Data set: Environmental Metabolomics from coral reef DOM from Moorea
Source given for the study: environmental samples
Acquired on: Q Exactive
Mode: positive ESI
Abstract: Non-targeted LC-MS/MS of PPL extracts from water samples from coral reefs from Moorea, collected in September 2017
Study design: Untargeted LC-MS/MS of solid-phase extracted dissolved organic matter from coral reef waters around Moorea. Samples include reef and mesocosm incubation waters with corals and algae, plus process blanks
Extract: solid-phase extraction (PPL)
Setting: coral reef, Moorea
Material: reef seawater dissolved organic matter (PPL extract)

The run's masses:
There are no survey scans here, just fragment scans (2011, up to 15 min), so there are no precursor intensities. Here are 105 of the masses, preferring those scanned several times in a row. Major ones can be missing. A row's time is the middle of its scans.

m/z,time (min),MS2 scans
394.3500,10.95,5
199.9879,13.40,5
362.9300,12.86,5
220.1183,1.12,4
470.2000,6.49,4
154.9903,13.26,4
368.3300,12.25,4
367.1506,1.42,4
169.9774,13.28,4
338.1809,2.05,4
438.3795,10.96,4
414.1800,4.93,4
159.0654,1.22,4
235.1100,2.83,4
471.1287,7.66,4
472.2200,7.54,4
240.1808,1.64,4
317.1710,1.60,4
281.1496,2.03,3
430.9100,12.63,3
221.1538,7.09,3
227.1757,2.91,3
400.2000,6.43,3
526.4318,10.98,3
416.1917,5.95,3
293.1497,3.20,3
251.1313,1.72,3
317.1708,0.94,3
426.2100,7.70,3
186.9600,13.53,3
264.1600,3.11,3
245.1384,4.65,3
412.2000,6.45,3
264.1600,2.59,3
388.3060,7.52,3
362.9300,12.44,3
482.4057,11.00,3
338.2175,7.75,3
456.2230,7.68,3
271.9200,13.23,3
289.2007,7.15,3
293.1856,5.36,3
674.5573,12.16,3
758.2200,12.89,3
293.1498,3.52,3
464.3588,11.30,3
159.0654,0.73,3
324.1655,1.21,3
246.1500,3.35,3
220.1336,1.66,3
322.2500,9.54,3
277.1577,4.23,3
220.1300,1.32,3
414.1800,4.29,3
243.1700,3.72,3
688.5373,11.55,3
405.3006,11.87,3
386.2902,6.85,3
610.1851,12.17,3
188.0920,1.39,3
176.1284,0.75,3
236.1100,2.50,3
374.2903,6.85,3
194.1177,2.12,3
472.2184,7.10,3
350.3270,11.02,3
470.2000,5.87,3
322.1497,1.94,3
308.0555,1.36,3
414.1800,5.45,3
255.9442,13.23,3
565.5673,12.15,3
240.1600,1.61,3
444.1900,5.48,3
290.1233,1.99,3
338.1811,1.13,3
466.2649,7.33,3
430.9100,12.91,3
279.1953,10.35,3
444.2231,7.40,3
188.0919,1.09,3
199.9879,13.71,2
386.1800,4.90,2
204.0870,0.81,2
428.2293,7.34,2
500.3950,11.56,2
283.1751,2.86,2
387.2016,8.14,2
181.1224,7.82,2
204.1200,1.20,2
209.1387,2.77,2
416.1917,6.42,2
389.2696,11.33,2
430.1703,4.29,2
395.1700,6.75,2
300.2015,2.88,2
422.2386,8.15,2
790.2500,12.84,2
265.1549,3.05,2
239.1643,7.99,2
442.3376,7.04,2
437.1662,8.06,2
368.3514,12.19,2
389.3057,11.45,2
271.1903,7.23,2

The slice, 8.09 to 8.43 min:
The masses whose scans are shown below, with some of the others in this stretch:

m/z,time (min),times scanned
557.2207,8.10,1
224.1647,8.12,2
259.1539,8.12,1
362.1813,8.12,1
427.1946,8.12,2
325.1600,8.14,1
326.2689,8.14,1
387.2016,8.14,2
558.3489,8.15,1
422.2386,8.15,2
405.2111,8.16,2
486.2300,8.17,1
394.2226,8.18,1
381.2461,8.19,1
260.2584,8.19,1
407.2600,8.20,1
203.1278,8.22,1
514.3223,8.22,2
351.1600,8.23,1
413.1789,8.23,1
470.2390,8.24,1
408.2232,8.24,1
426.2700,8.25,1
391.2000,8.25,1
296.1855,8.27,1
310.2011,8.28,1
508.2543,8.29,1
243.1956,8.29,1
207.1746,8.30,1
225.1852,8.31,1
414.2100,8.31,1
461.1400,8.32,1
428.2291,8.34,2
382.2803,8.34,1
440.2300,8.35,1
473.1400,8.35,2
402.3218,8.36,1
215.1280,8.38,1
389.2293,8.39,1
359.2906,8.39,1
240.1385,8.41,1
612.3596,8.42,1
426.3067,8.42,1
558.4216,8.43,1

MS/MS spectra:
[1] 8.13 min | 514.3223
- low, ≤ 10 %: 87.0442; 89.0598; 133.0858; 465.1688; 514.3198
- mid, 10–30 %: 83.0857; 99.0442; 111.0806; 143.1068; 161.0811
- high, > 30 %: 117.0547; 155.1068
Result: Ion C23H48NO11+, likely [M+NH4]+ of C23H44O11; structure open.
Peak formulas, by exact mass:
83.0857 = C6H11+
87.0442 = C4H7O2+
89.0598 = C4H9O2+
99.0442 = C5H7O2+
111.0806 = C7H11O+
117.0547 = C5H9O3+
133.0858 = C6H13O3+
143.1068 = C8H15O2+
155.1068 = C9H15O2+
161.0811 = C7H13O4+
514.3198 = precursor

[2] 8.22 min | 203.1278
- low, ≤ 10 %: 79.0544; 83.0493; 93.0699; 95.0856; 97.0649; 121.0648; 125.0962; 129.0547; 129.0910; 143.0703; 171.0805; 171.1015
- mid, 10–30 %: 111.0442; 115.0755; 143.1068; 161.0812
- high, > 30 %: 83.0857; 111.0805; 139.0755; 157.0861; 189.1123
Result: Ion C10H19O4+, likely [M+H]+ of C10H18O4; structure open. Likely class: Fatty Acyls.
Candidates for C10H18O4 [M+H]+, with the chance of each:
8-ethoxy-8-oxooctanoic acid, CCOC(=O)CCCCCCC(=O)O 0.18
Dimethyl suberate, COC(=O)CCCCCCC(=O)OC 0.13
Sebacic acid, O=C(O)CCCCCCCCC(=O)O 0.09
COC(=O)CCCCCCCC(=O)O 0.08
something else 0.52
Peak formulas, by exact mass:
83.0857 = C6H11+
93.0699 = C7H9+
95.0856 = C7H11+
97.0649 = C6H9O+
111.0442 = C6H7O2+
111.0805 = C7H11O+ (C3H8O3 lost)
115.0755 = C6H11O2+ (C4H8O2 lost)
121.0648 = C8H9O+
125.0962 = C8H13O+ (C2H6O3 lost)
129.0547 = C6H9O3+ (C4H10O lost)
129.0910 = C7H13O2+ (C3H6O2 lost)
139.0755 = C8H11O2+
143.0703 = C7H11O3+ (C3H8O lost)
143.1068 = C8H15O2+ (C2H4O2 lost)
157.0861 = C8H13O3+ (C2H6O lost)
161.0812 = C7H13O4+ (C3H6 lost)
171.1015 = C9H15O3+ (CH4O lost)
189.1123 = C9H17O4+ (CH2 lost)

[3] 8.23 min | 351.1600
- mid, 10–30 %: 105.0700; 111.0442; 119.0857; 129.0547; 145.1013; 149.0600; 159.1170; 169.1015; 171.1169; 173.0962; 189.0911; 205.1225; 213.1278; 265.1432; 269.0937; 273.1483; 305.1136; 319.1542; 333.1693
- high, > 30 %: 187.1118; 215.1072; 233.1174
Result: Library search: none. Tentative formulas, best first: C22H23O4+, score 0.48. Fragments with one fitting formula: 171.1169 C13H15+, 169.1015 C13H13+, 159.1170 C12H15+, 145.1013 C11H13+, 129.0547 C6H9O3+, 119.0857 C9H11+, 111.0442 C6H7O2+, 105.0700 C8H9+.

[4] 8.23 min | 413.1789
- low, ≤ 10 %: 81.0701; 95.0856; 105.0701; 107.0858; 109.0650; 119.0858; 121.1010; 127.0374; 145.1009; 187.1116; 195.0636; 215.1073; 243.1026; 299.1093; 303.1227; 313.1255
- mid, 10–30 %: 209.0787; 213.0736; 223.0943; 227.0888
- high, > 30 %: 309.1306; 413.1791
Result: Ion C18H30NaO9+, likely [M+Na]+ of C18H30O9; structure open.
Peak formulas, by exact mass:
81.0701 = C6H9+
95.0856 = C7H11+
105.0701 = C8H9+
107.0858 = C8H11+
109.0650 = C7H9O+
119.0858 = C9H11+
121.1010 = C9H13+
127.0374 = C4H8NaO3+
145.1009 = C11H13+
187.1116 = C13H15O+
195.0636 = C8H12NaO4+
209.0787 = C9H14NaO4+
213.0736 = C8H14NaO5+
215.1073 = C14H15O2+
223.0943 = C10H16NaO4+
227.0888 = C9H16NaO5+
243.1026 = C15H15O3+
303.1227 = C17H19O5+
309.1306 = C14H22NaO6+
313.1255 = C13H22NaO7+
413.1791 = precursor

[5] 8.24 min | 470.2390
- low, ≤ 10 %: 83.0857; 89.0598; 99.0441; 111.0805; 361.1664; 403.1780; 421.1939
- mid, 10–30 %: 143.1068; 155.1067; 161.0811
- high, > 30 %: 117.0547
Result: Tentative composition C23H36NO9+.
Peak formulas, by exact mass:
83.0857 = C6H11+
111.0805 = C7H11O+
117.0547 = C5H9O3+
143.1068 = C8H15O2+
155.1067 = C9H15O2+
161.0811 = C7H13O4+

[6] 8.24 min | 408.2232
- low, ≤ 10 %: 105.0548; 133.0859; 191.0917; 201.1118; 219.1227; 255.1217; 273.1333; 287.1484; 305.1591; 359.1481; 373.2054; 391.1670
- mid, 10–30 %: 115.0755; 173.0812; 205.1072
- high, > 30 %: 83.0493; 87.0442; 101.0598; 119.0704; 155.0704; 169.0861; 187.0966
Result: Appears at about the same time as scan 4, and the two masses fit one molecule, C18H30O9, as [M+Na]+ there and [M+NH4]+ here. That would make the ion C18H34NO9+.
Peak formulas, by exact mass:
83.0493 = C5H7O+
87.0442 = C4H7O2+
101.0598 = C5H9O2+
105.0548 = C4H9O3+
115.0755 = C6H11O2+
119.0704 = C5H11O3+
155.0704 = C8H11O3+
169.0861 = C9H13O3+
173.0812 = C8H13O4+
187.0966 = C9H15O4+
201.1118 = C10H17O4+
205.1072 = C9H17O5+
219.1227 = C10H19O5+
273.1333 = C13H21O6+
287.1484 = C14H23O6+
305.1591 = C14H25O7+

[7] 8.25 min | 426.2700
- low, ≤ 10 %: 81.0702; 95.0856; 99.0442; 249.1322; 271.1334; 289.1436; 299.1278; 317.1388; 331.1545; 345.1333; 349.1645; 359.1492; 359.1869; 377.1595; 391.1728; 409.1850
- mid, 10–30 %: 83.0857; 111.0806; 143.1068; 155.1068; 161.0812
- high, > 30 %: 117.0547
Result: Ion C19H40NO9+, likely [M+NH4]+ of C19H36O9; structure open.
Candidates for C19H36O9 [M+NH4]+, with the chance of each:
COC(=O)CCCCCCOCCOCCOCCOCCOCC(=O)OC (in silico) 0.11
something else 0.89
Peak formulas, by exact mass:
83.0857 = C6H11+
99.0442 = C5H7O2+
111.0806 = C7H11O+
117.0547 = C5H9O3+
143.1068 = C8H15O2+
155.1068 = C9H15O2+
161.0812 = C7H13O4+

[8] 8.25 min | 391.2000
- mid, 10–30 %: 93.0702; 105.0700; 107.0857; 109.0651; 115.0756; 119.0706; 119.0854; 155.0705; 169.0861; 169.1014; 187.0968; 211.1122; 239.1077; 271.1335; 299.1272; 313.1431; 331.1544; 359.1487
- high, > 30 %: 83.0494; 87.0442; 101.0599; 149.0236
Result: Tentative composition C22H28N2NaO3+. This ion alone may not settle the call.
Peak formulas, by exact mass:
83.0494 = C5H7O+
87.0442 = C4H7O2+
93.0702 = C7H9+
101.0599 = C5H9O2+
105.0700 = C8H9+
107.0857 = C8H11+
109.0651 = C7H9O+
115.0756 = C6H11O2+
119.0706 = C5H11O3+
119.0854 = C9H11+
149.0236 = C8H5O3+
155.0705 = C8H11O3+
169.0861 = C9H13O3+
169.1014 = C13H13+
187.0968 = C10H14NNaO+•
211.1122 = C15H15O+
239.1077 = C16H15O2+
271.1335 = C17H19O3+
331.1544 = C20H22NNaO2+•

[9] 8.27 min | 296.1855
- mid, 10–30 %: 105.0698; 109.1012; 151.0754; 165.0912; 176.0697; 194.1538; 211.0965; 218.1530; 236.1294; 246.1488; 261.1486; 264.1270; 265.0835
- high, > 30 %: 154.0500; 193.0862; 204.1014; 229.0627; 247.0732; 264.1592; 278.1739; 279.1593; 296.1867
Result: The ion is C16H26NO4+.
Peak formulas, by exact mass:
105.0698 = C8H9+
109.1012 = C8H13+
151.0754 = C9H11O2+
154.0500 = C7H8NO3+
165.0912 = C10H13O2+
193.0862 = C11H13O3+
194.1538 = C12H20NO+
211.0965 = C11H15O4+ (C5H11N lost)
246.1488 = C15H20NO2+
261.1486 = C16H21O3+ (H2O + NH3 lost)
264.1592 = C15H22NO3+ (CH4O lost)
279.1593 = C16H23O4+ (NH3 lost)
296.1867 = precursor

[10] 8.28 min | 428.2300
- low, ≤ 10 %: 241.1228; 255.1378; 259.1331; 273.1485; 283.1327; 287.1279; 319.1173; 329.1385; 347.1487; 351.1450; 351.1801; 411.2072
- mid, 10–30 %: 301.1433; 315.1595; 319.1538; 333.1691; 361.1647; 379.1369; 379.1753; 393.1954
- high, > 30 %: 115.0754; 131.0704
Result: Ion C21H34NO8+, likely [M+NH4]+ of C21H30O8; structure open.
Peak formulas, by exact mass:
115.0754 = C6H11O2+
131.0704 = C6H11O3+
283.1327 = C18H19O3+
301.1433 = C18H21O4+
315.1595 = C19H23O4+
319.1538 = C18H23O5+
329.1385 = C19H21O5+
333.1691 = C19H25O5+
347.1487 = C19H23O6+
351.1450 = C18H23O7+
351.1801 = C19H27O6+ (C2H7NO2 lost)
361.1647 = C20H25O6+
379.1753 = C20H27O7+

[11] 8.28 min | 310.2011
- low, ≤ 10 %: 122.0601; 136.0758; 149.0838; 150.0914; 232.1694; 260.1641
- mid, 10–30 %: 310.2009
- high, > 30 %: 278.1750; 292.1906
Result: The ion is C17H28NO4+.
Peak formulas, by exact mass:
136.0758 = C8H10NO+
150.0914 = C9H12NO+
278.1750 = C16H24NO3+ (CH4O lost)
292.1906 = C17H26NO3+ (H2O lost)
310.2009 = precursor

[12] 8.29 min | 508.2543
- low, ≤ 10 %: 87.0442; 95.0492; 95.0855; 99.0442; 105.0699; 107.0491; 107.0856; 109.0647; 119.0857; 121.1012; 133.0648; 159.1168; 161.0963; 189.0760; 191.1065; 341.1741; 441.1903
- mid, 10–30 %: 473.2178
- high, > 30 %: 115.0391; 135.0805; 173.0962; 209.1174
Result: Ion C26H38NO9+, likely [M+NH4]+ of C26H34O9; structure open. Likely class: Benzene and substituted derivatives.
Peak formulas, by exact mass:
87.0442 = C4H7O2+
99.0442 = C5H7O2+
107.0491 = C7H7O+
115.0391 = C5H7O3+
119.0857 = C9H11+
133.0648 = C9H9O+
135.0805 = C9H11O+
173.0962 = C12H13O+
189.0760 = C8H13O5+
191.1065 = C12H15O2+
209.1174 = C12H17O3+
341.1741 = C21H25O4+
441.1903 = C25H29O7+
473.2178 = C26H33O8+ (H2O + NH3 lost)

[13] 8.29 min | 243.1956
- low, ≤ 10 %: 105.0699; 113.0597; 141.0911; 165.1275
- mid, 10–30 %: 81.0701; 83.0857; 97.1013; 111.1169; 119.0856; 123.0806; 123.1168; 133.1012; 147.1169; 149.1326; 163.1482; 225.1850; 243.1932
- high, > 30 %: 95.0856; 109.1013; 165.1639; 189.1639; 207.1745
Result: Level 3: related to the [M+H]+ ion of 3-hydroxylauric acid, CCCCCCCCCC(O)CC(=O)O, with +C2H2 (+26.0157 Da). Formula C14H26O3, [M+H]+. Suggests C2H2 more (two carbons and a double bond). The scaffold is a hypothesis.
Peak formulas, by exact mass:
81.0701 = C6H9+
83.0857 = C6H11+
95.0856 = C7H11+
97.1013 = C7H13+
105.0699 = C8H9+
109.1013 = C8H13+
111.1169 = C8H15+
113.0597 = C6H9O2+
119.0856 = C9H11+
123.0806 = C8H11O+
123.1168 = C9H15+
133.1012 = C10H13+
141.0911 = C8H13O2+
147.1169 = C11H15+
149.1326 = C11H17+
163.1482 = C12H19+
165.1275 = C11H17O+
165.1639 = C12H21+ (C2H6O3 lost)
189.1639 = C14H21+ (3 H2O lost)
207.1745 = C14H23O+ (2 H2O lost)
225.1850 = C14H25O2+ (H2O lost)
243.1932 = precursor

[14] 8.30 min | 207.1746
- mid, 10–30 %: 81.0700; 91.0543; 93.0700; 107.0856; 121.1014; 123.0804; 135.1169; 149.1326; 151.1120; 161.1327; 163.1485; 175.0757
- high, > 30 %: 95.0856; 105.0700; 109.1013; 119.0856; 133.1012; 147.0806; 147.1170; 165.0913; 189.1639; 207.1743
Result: Elutes with scan 13, and the two masses fit one molecule, C14H26O3, as [M+H]+ there and [M+H-2H2O]+ here. That would make the ion C14H23O+.
Peak formulas, by exact mass:
81.0700 = C6H9+
91.0543 = C7H7+
93.0700 = C7H9+
95.0856 = C7H11+
105.0700 = C8H9+
107.0856 = C8H11+
109.1013 = C8H13+ (C6H10O lost)
119.0856 = C9H11+ (C5H12O lost)
121.1014 = C9H13+ (C5H10O lost)
123.0804 = C8H11O+ (C6H12 lost)
133.1012 = C10H13+ (C4H10O lost)
135.1169 = C10H15+ (C4H8O lost)
147.1170 = C11H15+ (C3H8O lost)
149.1326 = C11H17+ (C3H6O lost)
151.1120 = C10H15O+ (C4H8 lost)
161.1327 = C12H17+ (C2H6O lost)
163.1485 = C12H19+ (C2H4O lost)
189.1639 = C14H21+ (H2O lost)
207.1743 = precursor

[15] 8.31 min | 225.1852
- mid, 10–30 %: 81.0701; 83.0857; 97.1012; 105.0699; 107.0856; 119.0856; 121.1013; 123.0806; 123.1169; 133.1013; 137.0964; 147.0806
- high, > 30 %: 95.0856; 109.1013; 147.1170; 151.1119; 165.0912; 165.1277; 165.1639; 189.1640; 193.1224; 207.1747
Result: Appears at about the same time as scan 13, and together they fit one molecule, C14H26O3, as [M+H]+ there and [M+H-H2O]+ here. That would make the ion C14H25O2+.
Peak formulas, by exact mass:
81.0701 = C6H9+
83.0857 = C6H11+
95.0856 = C7H11+
97.1012 = C7H13+
105.0699 = C8H9+
107.0856 = C8H11+
109.1013 = C8H13+
119.0856 = C9H11+
121.1013 = C9H13+
123.0806 = C8H11O+
123.1169 = C9H15+
137.0964 = C9H13O+ (C5H12O lost)
147.1170 = C11H15+
151.1119 = C10H15O+ (C4H10O lost)
165.1277 = C11H17O+ (C3H8O lost)
165.1639 = C12H21+ (C2H4O2 lost)
189.1640 = C14H21+ (2 H2O lost)
207.1747 = C14H23O+ (H2O lost)

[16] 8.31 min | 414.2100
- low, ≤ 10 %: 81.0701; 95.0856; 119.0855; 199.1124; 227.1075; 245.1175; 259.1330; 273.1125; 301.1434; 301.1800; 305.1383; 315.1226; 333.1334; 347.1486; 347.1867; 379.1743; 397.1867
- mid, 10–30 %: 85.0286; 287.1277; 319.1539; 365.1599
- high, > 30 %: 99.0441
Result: Tentative composition C18H33NNaO8+. This ion alone may not settle the call.
Peak formulas, by exact mass:
81.0701 = C6H9+
85.0286 = C4H5O2+
95.0856 = C7H11+
99.0441 = C5H7O2+
119.0855 = C9H11+
199.1124 = C14H15O+
227.1075 = C15H15O2+
245.1175 = C15H17O3+
259.1330 = C16H19O3+
273.1125 = C16H17O4+
287.1277 = C17H19O4+
305.1383 = C17H21O5+
319.1539 = C18H23O5+

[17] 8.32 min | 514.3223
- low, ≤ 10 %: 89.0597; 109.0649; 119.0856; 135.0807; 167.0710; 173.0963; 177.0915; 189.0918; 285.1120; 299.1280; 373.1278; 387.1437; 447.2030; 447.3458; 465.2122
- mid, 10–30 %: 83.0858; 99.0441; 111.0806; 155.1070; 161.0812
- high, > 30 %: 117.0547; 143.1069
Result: Ion C23H48NO11+, likely [M+NH4]+ of C23H44O11; structure open.
Peak formulas, by exact mass:
83.0858 = C6H11+
89.0597 = C4H9O2+
99.0441 = C5H7O2+
109.0649 = C7H9O+
111.0806 = C7H11O+
117.0547 = C5H9O3+
119.0856 = C9H11+
135.0807 = C9H11O+
143.1069 = C8H15O2+
155.1070 = C9H15O2+
161.0812 = C7H13O4+
167.0710 = C9H11O3+
173.0963 = C12H13O+
177.0915 = C11H13O2+
189.0918 = C12H13O2+

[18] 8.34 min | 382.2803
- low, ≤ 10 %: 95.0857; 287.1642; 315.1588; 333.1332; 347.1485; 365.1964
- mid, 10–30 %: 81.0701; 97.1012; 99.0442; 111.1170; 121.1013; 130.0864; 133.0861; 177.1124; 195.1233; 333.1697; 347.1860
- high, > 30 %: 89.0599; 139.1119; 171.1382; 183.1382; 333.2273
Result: Ion C18H40NO7+, likely [M+NH4]+ of C18H36O7; structure open.
Peak formulas, by exact mass:
81.0701 = C6H9+
89.0599 = C4H9O2+
95.0857 = C7H11+
97.1012 = C7H13+
99.0442 = C5H7O2+
111.1170 = C8H15+
121.1013 = C9H13+
133.0861 = C6H13O3+
139.1119 = C9H15O+
171.1382 = C10H19O2+
177.1124 = C8H17O4+
183.1382 = C11H19O2+
195.1233 = C8H19O5+
333.2273 = C17H33O6+

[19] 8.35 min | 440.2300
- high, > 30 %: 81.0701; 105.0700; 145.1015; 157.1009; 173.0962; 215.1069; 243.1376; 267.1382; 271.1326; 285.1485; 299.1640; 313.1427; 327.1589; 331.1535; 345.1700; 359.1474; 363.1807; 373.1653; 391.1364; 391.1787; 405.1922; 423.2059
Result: Ion C22H34NO8+, likely [M+NH4]+ of C22H30O8; structure open.
Peak formulas, by exact mass:
81.0701 = C6H9+
105.0700 = C8H9+
145.1015 = C11H13+
157.1009 = C12H13+
173.0962 = C12H13O+
215.1069 = C14H15O2+
243.1376 = C16H19O2+
299.1640 = C19H23O3+
313.1427 = C19H21O4+
327.1589 = C20H23O4+
331.1535 = C19H23O5+
345.1700 = C20H25O5+
363.1807 = C20H27O6+ (C2H7NO2 lost)
373.1653 = C21H25O6+
405.1922 = C22H29O7+ (H2O + NH3 lost)

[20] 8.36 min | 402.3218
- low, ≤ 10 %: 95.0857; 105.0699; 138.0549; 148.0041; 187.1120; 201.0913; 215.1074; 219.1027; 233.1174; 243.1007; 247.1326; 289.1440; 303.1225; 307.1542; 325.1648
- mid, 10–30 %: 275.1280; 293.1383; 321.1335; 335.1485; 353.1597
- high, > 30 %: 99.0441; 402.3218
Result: The ion is C22H44NO5+.
Peak formulas, by exact mass:
95.0857 = C7H11+
99.0441 = C5H7O2+
105.0699 = C8H9+
138.0549 = C7H8NO2+
187.1120 = C13H15O+
402.3218 = precursor

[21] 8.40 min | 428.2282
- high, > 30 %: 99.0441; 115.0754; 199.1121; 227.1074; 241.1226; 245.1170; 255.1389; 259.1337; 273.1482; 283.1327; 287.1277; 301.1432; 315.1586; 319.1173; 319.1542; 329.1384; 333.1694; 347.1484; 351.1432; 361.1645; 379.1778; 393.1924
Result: Ion C21H34NO8+, likely [M+NH4]+ of C21H30O8; structure open.
Peak formulas, by exact mass:
99.0441 = C5H7O2+
115.0754 = C6H11O2+
199.1121 = C14H15O+
227.1074 = C15H15O2+
283.1327 = C18H19O3+
301.1432 = C18H21O4+
315.1586 = C19H23O4+
319.1542 = C18H23O5+
329.1384 = C19H21O5+
333.1694 = C19H25O5+
347.1484 = C19H23O6+
351.1432 = C18H23O7+
361.1645 = C20H25O6+

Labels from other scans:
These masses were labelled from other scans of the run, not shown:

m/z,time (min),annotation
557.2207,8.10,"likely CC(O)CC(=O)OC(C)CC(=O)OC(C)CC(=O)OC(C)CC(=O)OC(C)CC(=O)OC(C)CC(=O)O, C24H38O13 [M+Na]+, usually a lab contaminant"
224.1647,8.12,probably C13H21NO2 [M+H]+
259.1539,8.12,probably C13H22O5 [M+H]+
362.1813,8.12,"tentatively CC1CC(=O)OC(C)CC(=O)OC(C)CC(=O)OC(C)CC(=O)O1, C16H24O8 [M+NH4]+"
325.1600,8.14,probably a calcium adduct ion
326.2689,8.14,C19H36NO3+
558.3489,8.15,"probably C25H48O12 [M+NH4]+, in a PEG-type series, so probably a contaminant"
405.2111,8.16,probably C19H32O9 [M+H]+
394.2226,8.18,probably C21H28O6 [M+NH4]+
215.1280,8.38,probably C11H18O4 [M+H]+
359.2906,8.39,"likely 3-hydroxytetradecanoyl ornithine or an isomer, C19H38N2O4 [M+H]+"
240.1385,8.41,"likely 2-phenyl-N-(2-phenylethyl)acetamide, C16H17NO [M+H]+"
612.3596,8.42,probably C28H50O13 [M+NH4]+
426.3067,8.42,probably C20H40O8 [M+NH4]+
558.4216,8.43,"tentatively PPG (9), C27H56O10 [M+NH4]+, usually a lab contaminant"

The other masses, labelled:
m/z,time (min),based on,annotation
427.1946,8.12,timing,probably [M+Na]+ of the molecule that gives 405.2111 (C19H32O9)
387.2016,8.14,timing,probably [M+H-H2O]+ of the molecule that gives 405.2111 (C19H32O9)
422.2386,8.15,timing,probably [M+NH4]+ of the molecule that gives 405.2111 (C19H32O9)
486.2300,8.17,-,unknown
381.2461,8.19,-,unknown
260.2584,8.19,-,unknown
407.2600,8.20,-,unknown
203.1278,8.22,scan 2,probably C10H18O4 [M+H]+
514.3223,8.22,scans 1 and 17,"probably C23H44O11 [M+NH4]+, in a PEG-type series, so probably a contaminant"
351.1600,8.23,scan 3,unknown
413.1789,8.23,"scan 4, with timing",probably [M+Na]+ of the molecule that gives 408.2232 (C18H30O9)
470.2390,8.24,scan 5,tentatively C23H36NO9+
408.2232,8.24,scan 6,probably C18H30O9 [M+NH4]+
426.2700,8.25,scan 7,"probably C19H36O9 [M+NH4]+, in a PEG-type series, so probably a contaminant"
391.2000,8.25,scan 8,tentatively C22H28N2NaO3+
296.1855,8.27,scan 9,C16H26NO4+
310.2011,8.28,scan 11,C17H28NO4+
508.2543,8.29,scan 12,probably C26H34O9 [M+NH4]+
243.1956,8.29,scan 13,probably C14H26O3 [M+H]+
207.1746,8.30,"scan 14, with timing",probably [M+H-2H2O]+ of the molecule that gives 243.1956 (C14H26O3)
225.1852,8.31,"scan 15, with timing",probably [M+H-H2O]+ of the molecule that gives 243.1956 (C14H26O3)
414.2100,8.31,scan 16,tentatively C18H33NNaO8+
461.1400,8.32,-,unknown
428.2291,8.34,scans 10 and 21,probably C21H30O8 [M+NH4]+
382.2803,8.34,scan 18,probably C18H36O7 [M+NH4]+
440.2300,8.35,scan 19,probably C22H30O8 [M+NH4]+
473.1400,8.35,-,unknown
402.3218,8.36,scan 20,C22H44NO5+
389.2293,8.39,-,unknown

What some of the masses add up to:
- At 8.16 min, 4 masses probably come from one molecule, C19H32O9: 405.2111 [M+H]+, 427.1946 [M+Na]+, 422.2386 [M+NH4]+ and 387.2016 [M+H-H2O]+.
- At 8.24 min, 2 masses probably come from one molecule, C18H30O9: 408.2232 [M+NH4]+ and 413.1789 [M+Na]+.
- At 8.29 min, 3 masses probably come from one molecule, C14H26O3: 243.1956 [M+H]+, 225.1852 [M+H-H2O]+ and 207.1746 [M+H-2H2O]+.